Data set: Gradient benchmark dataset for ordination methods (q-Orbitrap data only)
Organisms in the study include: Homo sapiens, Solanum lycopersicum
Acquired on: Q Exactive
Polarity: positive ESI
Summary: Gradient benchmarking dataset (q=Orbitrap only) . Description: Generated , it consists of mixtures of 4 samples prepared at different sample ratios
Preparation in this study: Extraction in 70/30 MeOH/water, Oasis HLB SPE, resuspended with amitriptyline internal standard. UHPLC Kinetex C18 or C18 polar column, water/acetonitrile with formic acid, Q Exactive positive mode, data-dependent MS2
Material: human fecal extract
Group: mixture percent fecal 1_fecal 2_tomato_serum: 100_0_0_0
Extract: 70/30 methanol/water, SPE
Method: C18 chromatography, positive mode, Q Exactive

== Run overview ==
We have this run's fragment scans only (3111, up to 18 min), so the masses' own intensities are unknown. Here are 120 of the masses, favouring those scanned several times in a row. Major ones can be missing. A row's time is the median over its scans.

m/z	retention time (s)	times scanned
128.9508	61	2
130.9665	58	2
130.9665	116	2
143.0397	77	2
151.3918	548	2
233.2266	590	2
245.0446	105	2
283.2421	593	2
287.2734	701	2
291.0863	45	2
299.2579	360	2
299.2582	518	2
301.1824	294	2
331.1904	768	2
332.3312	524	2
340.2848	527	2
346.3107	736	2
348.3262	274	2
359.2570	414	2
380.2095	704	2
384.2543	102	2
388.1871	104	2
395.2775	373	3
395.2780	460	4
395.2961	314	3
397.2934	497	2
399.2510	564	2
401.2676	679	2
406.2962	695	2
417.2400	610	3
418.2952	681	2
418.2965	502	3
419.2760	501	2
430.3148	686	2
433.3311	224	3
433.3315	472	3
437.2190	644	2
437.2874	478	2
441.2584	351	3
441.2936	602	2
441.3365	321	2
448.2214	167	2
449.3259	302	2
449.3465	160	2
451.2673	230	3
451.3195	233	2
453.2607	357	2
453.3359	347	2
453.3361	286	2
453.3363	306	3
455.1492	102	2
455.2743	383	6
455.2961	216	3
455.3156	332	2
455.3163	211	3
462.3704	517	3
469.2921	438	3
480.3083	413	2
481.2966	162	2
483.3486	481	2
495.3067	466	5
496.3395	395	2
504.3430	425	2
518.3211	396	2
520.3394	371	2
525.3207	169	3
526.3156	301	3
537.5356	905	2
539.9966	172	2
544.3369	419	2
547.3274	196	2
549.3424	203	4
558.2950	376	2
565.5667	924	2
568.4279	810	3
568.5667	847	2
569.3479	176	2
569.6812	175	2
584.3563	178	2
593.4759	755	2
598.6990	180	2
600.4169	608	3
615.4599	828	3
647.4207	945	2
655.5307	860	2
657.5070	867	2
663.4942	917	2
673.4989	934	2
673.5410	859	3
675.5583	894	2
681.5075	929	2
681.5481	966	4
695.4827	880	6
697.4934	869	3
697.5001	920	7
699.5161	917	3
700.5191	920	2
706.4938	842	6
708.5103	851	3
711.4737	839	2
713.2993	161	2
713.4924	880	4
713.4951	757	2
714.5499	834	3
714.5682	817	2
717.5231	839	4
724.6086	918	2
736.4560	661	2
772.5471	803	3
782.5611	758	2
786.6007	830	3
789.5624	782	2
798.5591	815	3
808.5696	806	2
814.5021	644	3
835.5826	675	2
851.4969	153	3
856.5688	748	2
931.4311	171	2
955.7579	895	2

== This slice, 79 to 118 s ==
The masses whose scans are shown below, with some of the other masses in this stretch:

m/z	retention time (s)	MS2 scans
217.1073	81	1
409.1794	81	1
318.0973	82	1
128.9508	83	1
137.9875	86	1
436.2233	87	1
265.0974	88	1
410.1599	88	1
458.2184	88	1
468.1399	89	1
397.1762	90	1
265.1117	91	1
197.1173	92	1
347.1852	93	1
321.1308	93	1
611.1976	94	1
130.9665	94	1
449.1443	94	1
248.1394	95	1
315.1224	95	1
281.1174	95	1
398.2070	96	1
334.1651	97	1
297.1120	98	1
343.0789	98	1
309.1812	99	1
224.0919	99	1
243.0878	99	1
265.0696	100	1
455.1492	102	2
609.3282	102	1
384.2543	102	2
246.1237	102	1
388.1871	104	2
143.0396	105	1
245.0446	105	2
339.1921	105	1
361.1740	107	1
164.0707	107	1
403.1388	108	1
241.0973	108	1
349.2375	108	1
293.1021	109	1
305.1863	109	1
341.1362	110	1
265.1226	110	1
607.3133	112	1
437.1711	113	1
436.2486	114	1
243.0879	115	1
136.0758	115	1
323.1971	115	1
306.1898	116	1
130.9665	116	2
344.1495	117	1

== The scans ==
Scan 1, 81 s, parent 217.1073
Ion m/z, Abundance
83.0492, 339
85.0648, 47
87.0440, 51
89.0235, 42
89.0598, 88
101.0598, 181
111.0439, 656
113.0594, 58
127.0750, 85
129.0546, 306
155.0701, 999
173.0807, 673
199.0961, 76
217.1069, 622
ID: The ion is C10H17O5+. (p = 0.99).
Peak assignments:
83.0492 = C5H7O+ (loss of C5H10O4)
85.0648 = C5H9O+ (loss of C5H8O4)
87.0440 = C4H7O2+ (loss of C6H10O3)
89.0235 = C3H5O3+ (loss of C7H12O2)
89.0598 = C4H9O2+ (loss of C6H8O3)
101.0598 = C5H9O2+ (loss of C5H8O3)
111.0439 = C6H7O2+ (loss of C4H10O3)
113.0594 = C6H9O2+ (loss of C4H8O3)
127.0750 = C7H11O2+ (loss of C3H6O3)
129.0546 = C6H9O3+ (loss of C4H8O2)
155.0701 = C8H11O3+ (loss of C2H6O2)
173.0807 = C8H13O4+ (loss of C2H4O)
199.0961 = C10H15O4+ (loss of H2O)
217.1069 = C10H17O5+ precursor

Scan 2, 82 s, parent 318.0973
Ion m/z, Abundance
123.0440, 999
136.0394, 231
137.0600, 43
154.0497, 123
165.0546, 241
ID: Likely formula C16H15NO6 ([M+H]+, ion C16H16NO6+). (p = 0.99). Class: Benzene and substituted derivatives.
Structure candidates for C16H15NO6 [M+H]+, most likely first:
O=C(CCc1ccc(O)c(O)c1)Nc1ccc(O)cc1C(=O)O 29%
something else 71%
Peak assignments:
123.0440 = C7H7O2+ (loss of C9H9NO4)
136.0394 = C7H6NO2+ (loss of C9H10O4)
137.0600 = C8H9O2+ (loss of C8H7NO4)
154.0497 = C7H8NO3+ (loss of C9H8O3)
165.0546 = C9H9O3+ (loss of C7H7NO3)

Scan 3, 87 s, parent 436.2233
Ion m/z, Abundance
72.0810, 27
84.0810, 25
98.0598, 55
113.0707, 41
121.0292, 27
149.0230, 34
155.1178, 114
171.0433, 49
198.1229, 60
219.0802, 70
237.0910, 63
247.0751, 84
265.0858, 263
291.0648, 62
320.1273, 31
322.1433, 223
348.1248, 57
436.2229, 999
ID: Likely formula C25H29N3O4 ([M+H]+, ion C25H30N3O4+). (p = 0.92).
Structure candidates for C25H29N3O4 [M+H]+, most likely first:
Cadabicine, O=C1C=Cc2ccc(O)c(c2)Oc2ccc(cc2)C=CC(=O)NCCCNCCCCN1 16%
O=C1C=Cc2ccc(cc2)Oc2cc(ccc2O)C=CC(=O)NCCCNCCCCN1 (in silico) 3%
something else 81%
Peak assignments:
72.0810 = C4H10N+
84.0810 = C5H10N+
98.0598 = C5H8NO+
113.0707 = C5H9N2O+
121.0292 = C7H5O2+
149.0230 = C8H5O3+
155.1178 = C8H15N2O+
171.0433 = C11H7O2+
198.1229 = C9H16N3O2+
219.0802 = C16H11O+
237.0910 = C16H13O2+ (loss of C9H17N3O2)
247.0751 = C17H11O2+ (loss of C8H19N3O2)
265.0858 = C17H13O3+ (loss of C8H17N3O)
291.0648 = C18H11O4+ (loss of C7H19N3)
320.1273 = C20H18NO3+ (loss of C5H12N2O)
322.1433 = C20H20NO3+ (loss of C5H10N2O)
436.2229 = C25H30N3O4+ precursor

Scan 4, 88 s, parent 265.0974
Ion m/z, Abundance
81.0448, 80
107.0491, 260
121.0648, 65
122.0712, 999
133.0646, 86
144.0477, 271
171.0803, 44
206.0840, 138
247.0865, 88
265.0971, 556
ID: Best ion formula, uncertain: C16H13N2O2+. This spectrum alone may not be enough to confirm it.

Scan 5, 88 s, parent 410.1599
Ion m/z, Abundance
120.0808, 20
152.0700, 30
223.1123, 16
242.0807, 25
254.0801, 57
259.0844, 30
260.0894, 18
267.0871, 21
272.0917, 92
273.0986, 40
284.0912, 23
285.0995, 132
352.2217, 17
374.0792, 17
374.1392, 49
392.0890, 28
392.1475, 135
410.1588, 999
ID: Likely formula C23H23NO6 ([M+H]+, ion C23H24NO6+). (p = 0.92).
Peak assignments:
120.0808 = C8H10N+
152.0700 = C8H10NO2+
223.1123 = C16H15O+ (loss of C7H9NO5)
242.0807 = C14H12NO3+ (loss of C9H12O3)
259.0844 = C14H13NO4+•
267.0871 = C13H15O6+ (loss of C10H9N)
272.0917 = C15H14NO4+ (loss of C8H10O2)
273.0986 = C15H15NO4+•
284.0912 = C16H14NO4+ (loss of C7H10O2)
285.0995 = C16H15NO4+•
374.1392 = C23H20NO4+ (loss of 2 H2O)
410.1588 = C23H24NO6+ precursor

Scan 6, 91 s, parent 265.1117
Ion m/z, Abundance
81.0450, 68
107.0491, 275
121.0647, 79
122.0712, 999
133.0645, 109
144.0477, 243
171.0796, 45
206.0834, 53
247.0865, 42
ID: The ion is C12H17N4OS+. (p = 1.00). Class: Diazines.
Peak assignments:
81.0450 = C4H5N2+ (loss of C8H12N2OS)
107.0491 = C7H7O+ (loss of C5H10N4S)
121.0647 = C8H9O+ (loss of C4H8N4S)
122.0712 = C6H8N3+ (loss of C6H9NOS)
133.0645 = C9H9O+ (loss of C3H8N4S)
144.0477 = C6H10NOS+ (loss of C6H7N3)

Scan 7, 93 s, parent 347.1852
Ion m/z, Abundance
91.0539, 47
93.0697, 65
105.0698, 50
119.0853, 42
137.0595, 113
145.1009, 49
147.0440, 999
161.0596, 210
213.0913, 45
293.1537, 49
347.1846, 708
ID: The ion is C20H27O5+. (p = 1.00).
Peak assignments:
91.0539 = C7H7+
93.0697 = C7H9+
105.0698 = C8H9+
119.0853 = C9H11+
137.0595 = C8H9O2+
145.1009 = C11H13+
147.0440 = C9H7O2+
161.0596 = C10H9O2+ (loss of C10H18O3)
213.0913 = C14H13O2+ (loss of C6H14O3)
293.1537 = C20H21O2+ (loss of 3 H2O)
347.1846 = C20H27O5+ precursor

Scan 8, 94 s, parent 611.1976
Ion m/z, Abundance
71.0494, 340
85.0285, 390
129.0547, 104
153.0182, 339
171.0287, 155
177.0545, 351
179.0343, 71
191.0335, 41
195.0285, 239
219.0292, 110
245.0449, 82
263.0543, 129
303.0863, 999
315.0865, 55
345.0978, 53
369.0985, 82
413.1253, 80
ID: Neohesperidin, COc1ccc(C2CC(=O)c3c(O)cc(OC4OC(CO)C(O)C(O)C4OC4OC(C)C(O)C(O)C4O)cc3O2)cc1O or a close isomer (C28H34O15, [M+H]+). (p = 0.95). Class: Flavonoids.
Peak assignments:
71.0494 = C4H7O+
85.0285 = C4H5O2+
129.0547 = C6H9O3+
153.0182 = C7H5O4+
171.0287 = C7H7O5+
177.0545 = C10H9O3+
179.0343 = C9H7O4+
191.0335 = C10H7O4+
195.0285 = C9H7O5+
219.0292 = C11H7O5+
245.0449 = C13H9O5+
263.0543 = C13H11O6+
303.0863 = C16H15O6+
315.0865 = C17H15O6+
345.0978 = C18H17O7+

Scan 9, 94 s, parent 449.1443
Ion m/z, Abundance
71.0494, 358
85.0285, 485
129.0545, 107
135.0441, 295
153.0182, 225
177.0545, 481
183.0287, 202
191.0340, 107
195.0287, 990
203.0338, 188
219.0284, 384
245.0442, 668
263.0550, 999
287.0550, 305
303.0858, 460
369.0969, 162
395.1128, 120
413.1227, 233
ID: The ion is C22H25O10+. (p = 1.00). Class: Flavonoids.
Peak assignments:
71.0494 = C4H7O+
85.0285 = C4H5O2+
129.0545 = C6H9O3+
135.0441 = C8H7O2+
153.0182 = C7H5O4+
177.0545 = C10H9O3+
183.0287 = C8H7O5+
191.0340 = C10H7O4+
195.0287 = C9H7O5+
203.0338 = C11H7O4+
219.0284 = C11H7O5+
245.0442 = C13H9O5+
263.0550 = C13H11O6+ (loss of C9H14O4)
287.0550 = C15H11O6+ (loss of C7H14O4)
303.0858 = C16H15O6+ (loss of C6H10O4)
369.0969 = C20H17O7+
395.1128 = C22H19O7+ (loss of 3 H2O)
413.1227 = C22H21O8+ (loss of 2 H2O)

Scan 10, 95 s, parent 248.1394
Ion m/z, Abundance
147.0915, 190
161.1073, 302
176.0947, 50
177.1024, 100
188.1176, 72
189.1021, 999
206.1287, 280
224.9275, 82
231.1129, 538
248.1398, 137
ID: Likely formula C13H17N3O2 ([M+H]+, ion C13H18N3O2+). (p = 0.86).
Peak assignments:
147.0915 = C9H11N2+ (loss of C4H7NO2)
161.1073 = C10H13N2+ (loss of C3H5NO2)
177.1024 = C10H13N2O+ (loss of C3H5NO)
188.1176 = C11H14N3+ (loss of C2H4O2)
189.1021 = C11H13N2O+ (loss of C2H5NO)
206.1287 = C11H16N3O+ (loss of C2H2O)
231.1129 = C13H15N2O2+ (loss of NH3)
248.1398 = C13H18N3O2+ precursor

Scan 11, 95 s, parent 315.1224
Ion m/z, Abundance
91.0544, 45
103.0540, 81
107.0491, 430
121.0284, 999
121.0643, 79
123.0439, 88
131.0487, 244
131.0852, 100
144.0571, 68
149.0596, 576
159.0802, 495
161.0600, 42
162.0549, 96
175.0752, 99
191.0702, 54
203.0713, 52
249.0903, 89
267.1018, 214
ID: Likely formula C18H18O5 ([M+H]+, ion C18H19O5+). (p = 0.77).
Structure candidates for C18H18O5 [M+H]+, most likely first:
O=C(c1ccc(O)cc1)C1COC(c2ccc(O)cc2)C1CO 47%
something else 53%
Peak assignments:
91.0544 = C7H7+
103.0540 = C8H7+
107.0491 = C7H7O+
121.0284 = C7H5O2+ (loss of C11H14O3)
121.0643 = C8H9O+ (loss of C10H10O4)
123.0439 = C7H7O2+ (loss of C11H12O3)
131.0487 = C9H7O+ (loss of C9H12O4)
131.0852 = C10H11+ (loss of C8H8O5)
149.0596 = C9H9O2+ (loss of C9H10O3)
159.0802 = C11H11O+ (loss of C7H8O4)
161.0600 = C10H9O2+ (loss of C8H10O3)
175.0752 = C11H11O2+ (loss of C7H8O3)
191.0702 = C11H11O3+ (loss of C7H8O2)
249.0903 = C17H13O2+
267.1018 = C17H15O3+ (loss of CH4O2)

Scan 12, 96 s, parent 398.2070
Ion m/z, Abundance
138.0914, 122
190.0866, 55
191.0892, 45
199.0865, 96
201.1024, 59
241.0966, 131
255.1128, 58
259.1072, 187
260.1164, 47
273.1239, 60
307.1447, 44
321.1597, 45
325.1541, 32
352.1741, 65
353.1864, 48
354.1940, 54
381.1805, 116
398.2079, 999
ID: Likely formula C22H27N3O4 ([M+H]+, ion C22H28N3O4+). (p = 0.88). Class: Tetrapyrroles and derivatives.
Peak assignments:
138.0914 = C8H12NO+
190.0866 = C11H12NO2+
199.0865 = C12H11N2O+ (loss of C10H17NO3)
201.1024 = C12H13N2O+ (loss of C10H15NO3)
241.0966 = C14H13N2O2+ (loss of C8H15NO2)
255.1128 = C15H15N2O2+ (loss of C7H13NO2)
259.1072 = C14H15N2O3+ (loss of C8H13NO)
260.1164 = C14H16N2O3+•
273.1239 = C15H17N2O3+ (loss of C7H11NO)
307.1447 = C19H19N2O2+ (loss of C3H9NO2)
321.1597 = C20H21N2O2+ (loss of C2H7NO2)
325.1541 = C19H21N2O3+ (loss of C3H7NO)
353.1864 = C21H25N2O3+ (loss of CH3NO)
354.1940 = C21H26N2O3+•
381.1805 = C22H25N2O4+ (loss of NH3)
398.2079 = C22H28N3O4+ precursor

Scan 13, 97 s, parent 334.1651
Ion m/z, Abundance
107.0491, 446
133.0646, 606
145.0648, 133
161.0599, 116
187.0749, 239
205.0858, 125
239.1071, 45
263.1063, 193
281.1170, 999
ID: The ion is C18H24NO5+. (p = 1.00).
Peak assignments:
107.0491 = C7H7O+
133.0646 = C9H9O+
145.0648 = C10H9O+ (loss of C8H15NO4)
161.0599 = C10H9O2+ (loss of C8H15NO3)
187.0749 = C12H11O2+ (loss of C6H13NO3)
205.0858 = C12H13O3+ (loss of C6H11NO2)
239.1071 = C16H15O2+
263.1063 = C18H15O2+
281.1170 = C18H17O3+ (loss of 2 H2O + NH3)

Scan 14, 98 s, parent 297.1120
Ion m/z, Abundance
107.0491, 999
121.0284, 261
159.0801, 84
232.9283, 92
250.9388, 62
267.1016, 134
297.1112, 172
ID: The ion is C18H17O4+. (p = 1.00).
Peak assignments:
107.0491 = C7H7O+ (loss of C11H10O3)
121.0284 = C7H5O2+ (loss of C11H12O2)
159.0801 = C11H11O+ (loss of C7H6O3)
267.1016 = C17H15O3+ (loss of CH2O)
297.1112 = C18H17O4+ precursor

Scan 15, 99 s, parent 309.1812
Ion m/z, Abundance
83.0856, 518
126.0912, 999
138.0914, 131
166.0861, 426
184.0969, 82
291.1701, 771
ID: Ion C16H25N2O4+; neutral C16H24N2O4, RDBE 6; structure open.
Peak assignments:
83.0856 = C6H11+
126.0912 = C7H12NO+ (loss of C9H13NO3)
138.0914 = C8H12NO+ (loss of C8H13NO3)
166.0861 = C9H12NO2+ (loss of C7H13NO2)
184.0969 = C9H14NO3+ (loss of C7H11NO)
291.1701 = C16H23N2O3+ (loss of H2O)

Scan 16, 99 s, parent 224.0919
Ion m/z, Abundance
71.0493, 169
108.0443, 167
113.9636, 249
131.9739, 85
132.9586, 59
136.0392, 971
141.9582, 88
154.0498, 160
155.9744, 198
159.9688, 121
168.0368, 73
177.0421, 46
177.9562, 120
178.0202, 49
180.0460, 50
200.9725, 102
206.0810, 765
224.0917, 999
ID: Likely formula C11H13NO4 ([M+H]+, ion C11H14NO4+). (p = 0.95). Class: Benzene and substituted derivatives.
Structure candidates for C11H13NO4 [M+H]+, most likely first:
5-(butanoylamino)-2-hydroxybenzoic acid, CCCC(=O)Nc1ccc(O)c(C(=O)O)c1 47%
2-hydroxy-5-(2-methylpropanoylamino)benzoic acid, CC(C)C(=O)Nc1ccc(O)c(C(=O)O)c1 7%
something else 46%
Peak assignments:
71.0493 = C4H7O+ (loss of C7H7NO3)
108.0443 = C6H6NO+ (loss of C5H8O3)
136.0392 = C7H6NO2+ (loss of C4H8O2)
154.0498 = C7H8NO3+ (loss of C4H6O)
206.0810 = C11H12NO3+ (loss of H2O)
224.0917 = C11H14NO4+ precursor

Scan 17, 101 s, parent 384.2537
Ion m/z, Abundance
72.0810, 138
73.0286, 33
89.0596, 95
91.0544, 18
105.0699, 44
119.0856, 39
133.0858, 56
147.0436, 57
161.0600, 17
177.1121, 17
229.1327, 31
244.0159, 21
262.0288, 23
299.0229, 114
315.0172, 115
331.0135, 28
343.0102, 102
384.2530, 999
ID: Tentatively Denaverine, CCC(CC)COC(C(=O)OCCN(C)C)(c1ccccc1)c1ccccc1 (C24H33NO3, [M+H]+). (p = 0.55).
Structure candidates for C24H33NO3 [M+H]+, most likely first:
Denaverine, CCC(CC)COC(C(=O)OCCN(C)C)(c1ccccc1)c1ccccc1 55%
something else 45%
Peak assignments:
72.0810 = C4H10N+
73.0286 = C3H5O2+
91.0544 = C7H7+
105.0699 = C8H9+
119.0856 = C9H11+
147.0436 = C9H7O2+
161.0600 = C10H9O2+
384.2530 = C24H34NO3+ precursor

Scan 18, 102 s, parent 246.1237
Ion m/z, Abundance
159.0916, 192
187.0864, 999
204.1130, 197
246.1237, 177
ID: Likely formula C13H15N3O2 ([M+H]+, ion C13H16N3O2+). (p = 0.99).
Structure candidates for C13H15N3O2 [M+H]+, most likely first:
N-(1,5-dimethyl-2-oxo-3H-1,4-benzodiazepin-3-yl)acetamide, CC(=O)NC1N=C(C)c2ccccc2N(C)C1=O 4%
CC(=O)NC1CC2C(=O)Nc3ccccc3N2C1 4%
4-Acetamidoantipyrine, CC(=O)Nc1c(C)n(C)n(-c2ccccc2)c1=O 3%
something else 89%
Peak assignments:
159.0916 = C10H11N2+ (loss of C3H5NO2)
187.0864 = C11H11N2O+ (loss of C2H5NO)
204.1130 = C11H14N3O+ (loss of C2H2O)
246.1237 = C13H16N3O2+ precursor

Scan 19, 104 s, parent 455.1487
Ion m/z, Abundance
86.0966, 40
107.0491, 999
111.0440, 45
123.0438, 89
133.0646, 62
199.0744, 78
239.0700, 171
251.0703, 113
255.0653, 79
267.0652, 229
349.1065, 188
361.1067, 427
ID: Likely formula C28H22O6 ([M+H]+, ion C28H23O6+). (p = 0.99).
Structure candidates for C28H22O6 [M+H]+, most likely first:
Ampelopsin F, Oc1ccc(C2c3c(O)cc(O)cc3C3c4c(O)cc(O)cc4C2C3c2ccc(O)cc2)cc1 36%
Oc1ccc(CC2=C(c3cc(O)cc(O)c3)C(c3ccc(O)cc3)c3c(O)cc(O)cc32)cc1 19%
Pallidol, Oc1ccc(C2c3c(O)cc(O)cc3C3C(c4ccc(O)cc4)c4c(O)cc(O)cc4C23)cc1 17%
Ampelopsin D, Oc1ccc(C=C2c3cc(O)cc(O)c3C(c3cc(O)cc(O)c3)C2c2ccc(O)cc2)cc1 5%
Oc1ccc(C2c3cc(O)cc(O)c3C3C(c4ccc(O)cc4)c4cc(O)cc(O)c4C23)cc1 3%
something else 20%
Peak assignments:
107.0491 = C7H7O+
111.0440 = C6H7O2+
123.0438 = C7H7O2+
133.0646 = C9H9O+
199.0744 = C13H11O2+
239.0700 = C15H11O3+
251.0703 = C16H11O3+
255.0653 = C15H11O4+
267.0652 = C16H11O4+ (loss of C12H12O2)
349.1065 = C21H17O5+ (loss of C7H6O)
361.1067 = C22H17O5+ (loss of C6H6O)

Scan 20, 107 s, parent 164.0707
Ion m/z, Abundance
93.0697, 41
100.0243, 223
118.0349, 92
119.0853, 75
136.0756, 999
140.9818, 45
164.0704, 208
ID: The ion is C9H10NO2+. (p = 1.00).
Peak assignments:
93.0697 = C7H9+ (loss of C2HNO2)
136.0756 = C8H10NO+ (loss of CO)
164.0704 = C9H10NO2+ precursor

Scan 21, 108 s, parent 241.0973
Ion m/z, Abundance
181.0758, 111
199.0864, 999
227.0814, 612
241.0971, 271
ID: Likely formula C14H12N2O2 ([M+H]+, ion C14H13N2O2+). (p = 1.00).
Structure candidates for C14H12N2O2 [M+H]+, most likely first:
COC(=O)c1cc2c([nH]c3ccccc32)c(C)n1 10%
something else 90%
Peak assignments:
181.0758 = C12H9N2+ (loss of C2H4O2)
199.0864 = C12H11N2O+ (loss of C2H2O)
227.0814 = C13H11N2O2+ (loss of CH2)
241.0971 = C14H13N2O2+ precursor

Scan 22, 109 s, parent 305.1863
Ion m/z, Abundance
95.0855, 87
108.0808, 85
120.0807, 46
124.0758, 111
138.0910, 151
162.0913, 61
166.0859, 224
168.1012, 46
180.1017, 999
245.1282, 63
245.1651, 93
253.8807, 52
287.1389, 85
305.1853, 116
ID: The ion is C17H25N2O3+. (p = 0.98).
Peak assignments:
95.0855 = C7H11+
108.0808 = C7H10N+ (loss of C10H15NO3)
120.0807 = C8H10N+ (loss of C9H15NO3)
124.0758 = C7H10NO+ (loss of C10H15NO2)
138.0910 = C8H12NO+ (loss of C9H13NO2)
162.0913 = C10H12NO+ (loss of C7H13NO2)
166.0859 = C9H12NO2+ (loss of C8H13NO)
168.1012 = C9H14NO2+ (loss of C8H11NO)
180.1017 = C10H14NO2+ (loss of C7H11NO)
245.1282 = C14H17N2O2+ (loss of C3H8O)
245.1651 = C15H21N2O+ (loss of C2H4O2)
305.1853 = C17H25N2O3+ precursor

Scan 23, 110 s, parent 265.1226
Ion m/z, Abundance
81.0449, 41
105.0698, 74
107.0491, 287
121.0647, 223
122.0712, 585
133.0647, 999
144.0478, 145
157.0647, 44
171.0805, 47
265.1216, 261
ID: The ion is C18H17O2+. (p = 1.00).
Peak assignments:
105.0698 = C8H9+ (loss of C10H8O2)
107.0491 = C7H7O+ (loss of C11H10O)
121.0647 = C8H9O+ (loss of C10H8O)
133.0647 = C9H9O+ (loss of C9H8O)
157.0647 = C11H9O+ (loss of C7H8O)
171.0805 = C12H11O+ (loss of C6H6O)
265.1216 = C18H17O2+ precursor

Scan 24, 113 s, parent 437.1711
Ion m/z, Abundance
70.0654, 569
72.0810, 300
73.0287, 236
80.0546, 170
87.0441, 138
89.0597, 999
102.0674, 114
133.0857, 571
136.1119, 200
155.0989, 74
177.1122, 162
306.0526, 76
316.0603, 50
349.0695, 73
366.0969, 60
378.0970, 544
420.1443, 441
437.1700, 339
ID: Level 4: C24H25N2O6+.
Peak assignments:
70.0654 = C4H8N+
72.0810 = C4H10N+
73.0287 = C3H5O2+
87.0441 = C4H7O2+
136.1119 = C9H14N+
349.0695 = C20H13O6+ (loss of C4H12N2)
366.0969 = C20H16NO6+ (loss of C4H9N)
378.0970 = C21H16NO6+ (loss of C3H9N)
420.1443 = C24H22NO6+ (loss of NH3)
437.1700 = C24H25N2O6+ precursor

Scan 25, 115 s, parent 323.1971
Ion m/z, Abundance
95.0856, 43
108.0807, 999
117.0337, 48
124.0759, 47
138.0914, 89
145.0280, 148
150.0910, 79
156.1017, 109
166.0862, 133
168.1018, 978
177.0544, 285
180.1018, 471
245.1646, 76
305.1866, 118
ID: Best ion formula, uncertain: C17H27N2O4+. (p = 0.64).
Peak assignments:
95.0856 = C7H11+
108.0807 = C7H10N+
117.0337 = C8H5O+
124.0759 = C7H10NO+ (loss of C10H17NO3)
138.0914 = C8H12NO+ (loss of C9H15NO3)
145.0280 = C9H5O2+
150.0910 = C9H12NO+ (loss of C8H15NO3)
156.1017 = C8H14NO2+ (loss of C9H13NO2)
166.0862 = C9H12NO2+ (loss of C8H15NO2)
168.1018 = C9H14NO2+ (loss of C8H13NO2)
177.0544 = C10H9O3+ (loss of C7H18N2O)
180.1018 = C10H14NO2+ (loss of C7H13NO2)
245.1646 = C15H21N2O+ (loss of C2H6O3)
305.1866 = C17H25N2O3+ (loss of H2O)

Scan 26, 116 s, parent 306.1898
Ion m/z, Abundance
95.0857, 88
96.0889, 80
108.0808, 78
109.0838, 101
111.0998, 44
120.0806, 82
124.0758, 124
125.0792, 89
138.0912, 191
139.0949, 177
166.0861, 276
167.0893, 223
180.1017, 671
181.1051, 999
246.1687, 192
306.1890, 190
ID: Losses from the precursor: C2H4O2 to 246.1687. Low-mass fragments fit 138.0912 C8H12NO+, 124.0758 C7H10NO+, 120.0806 C8H10N+, 108.0808 C7H10N+, 95.0857 C7H11+.

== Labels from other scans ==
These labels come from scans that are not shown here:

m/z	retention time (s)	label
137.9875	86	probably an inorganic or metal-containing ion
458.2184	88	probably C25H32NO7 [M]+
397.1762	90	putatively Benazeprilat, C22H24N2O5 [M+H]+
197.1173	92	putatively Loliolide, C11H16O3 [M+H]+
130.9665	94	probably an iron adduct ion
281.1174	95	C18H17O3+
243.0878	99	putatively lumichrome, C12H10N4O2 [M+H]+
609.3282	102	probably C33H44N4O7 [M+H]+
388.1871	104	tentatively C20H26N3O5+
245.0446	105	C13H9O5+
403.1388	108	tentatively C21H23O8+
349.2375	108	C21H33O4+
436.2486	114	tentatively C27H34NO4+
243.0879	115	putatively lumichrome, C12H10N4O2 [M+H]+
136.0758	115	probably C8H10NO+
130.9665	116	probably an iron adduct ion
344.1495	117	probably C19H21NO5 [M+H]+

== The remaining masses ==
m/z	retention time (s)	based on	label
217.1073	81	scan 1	C10H17O5+
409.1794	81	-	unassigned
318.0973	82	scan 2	probably C16H15NO6 [M+H]+
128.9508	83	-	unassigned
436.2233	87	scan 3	probably C25H29N3O4 [M+H]+
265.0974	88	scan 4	tentatively C16H13N2O2+
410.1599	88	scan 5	probably C23H23NO6 [M+H]+
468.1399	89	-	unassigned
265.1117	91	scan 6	C12H17N4OS+
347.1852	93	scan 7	C20H27O5+
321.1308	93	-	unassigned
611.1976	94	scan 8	Neohesperidin or an isomer, C28H34O15 [M+H]+
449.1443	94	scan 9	C22H25O10+
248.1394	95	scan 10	probably C13H17N3O2 [M+H]+
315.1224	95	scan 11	probably C18H18O5 [M+H]+
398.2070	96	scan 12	probably C22H27N3O4 [M+H]+
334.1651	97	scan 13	C18H24NO5+
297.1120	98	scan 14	C18H17O4+
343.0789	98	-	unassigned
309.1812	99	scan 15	C16H25N2O4+
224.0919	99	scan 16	probably C11H13NO4 [M+H]+
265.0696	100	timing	probably [M+Na]+ of the molecule that gives 243.0878 (putatively lumichrome)
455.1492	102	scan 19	probably C28H22O6 [M+H]+
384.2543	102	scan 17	tentatively Denaverine, C24H33NO3 [M+H]+
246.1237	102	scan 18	probably C13H15N3O2 [M+H]+
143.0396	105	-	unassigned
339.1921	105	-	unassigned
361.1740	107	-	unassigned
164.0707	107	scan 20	C9H10NO2+
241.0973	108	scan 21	probably C14H12N2O2 [M+H]+
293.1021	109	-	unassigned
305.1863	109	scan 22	C17H25N2O3+
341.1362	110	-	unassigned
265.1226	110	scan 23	C18H17O2+
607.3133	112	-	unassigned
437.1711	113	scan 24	C24H25N2O6+
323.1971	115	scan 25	tentatively C17H27N2O4+
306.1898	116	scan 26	unassigned

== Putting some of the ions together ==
- At 99 s, 2 masses probably come from one molecule, putatively lumichrome (C12H10N4O2): 243.0878 [M+H]+ and 265.0696 [M+Na]+.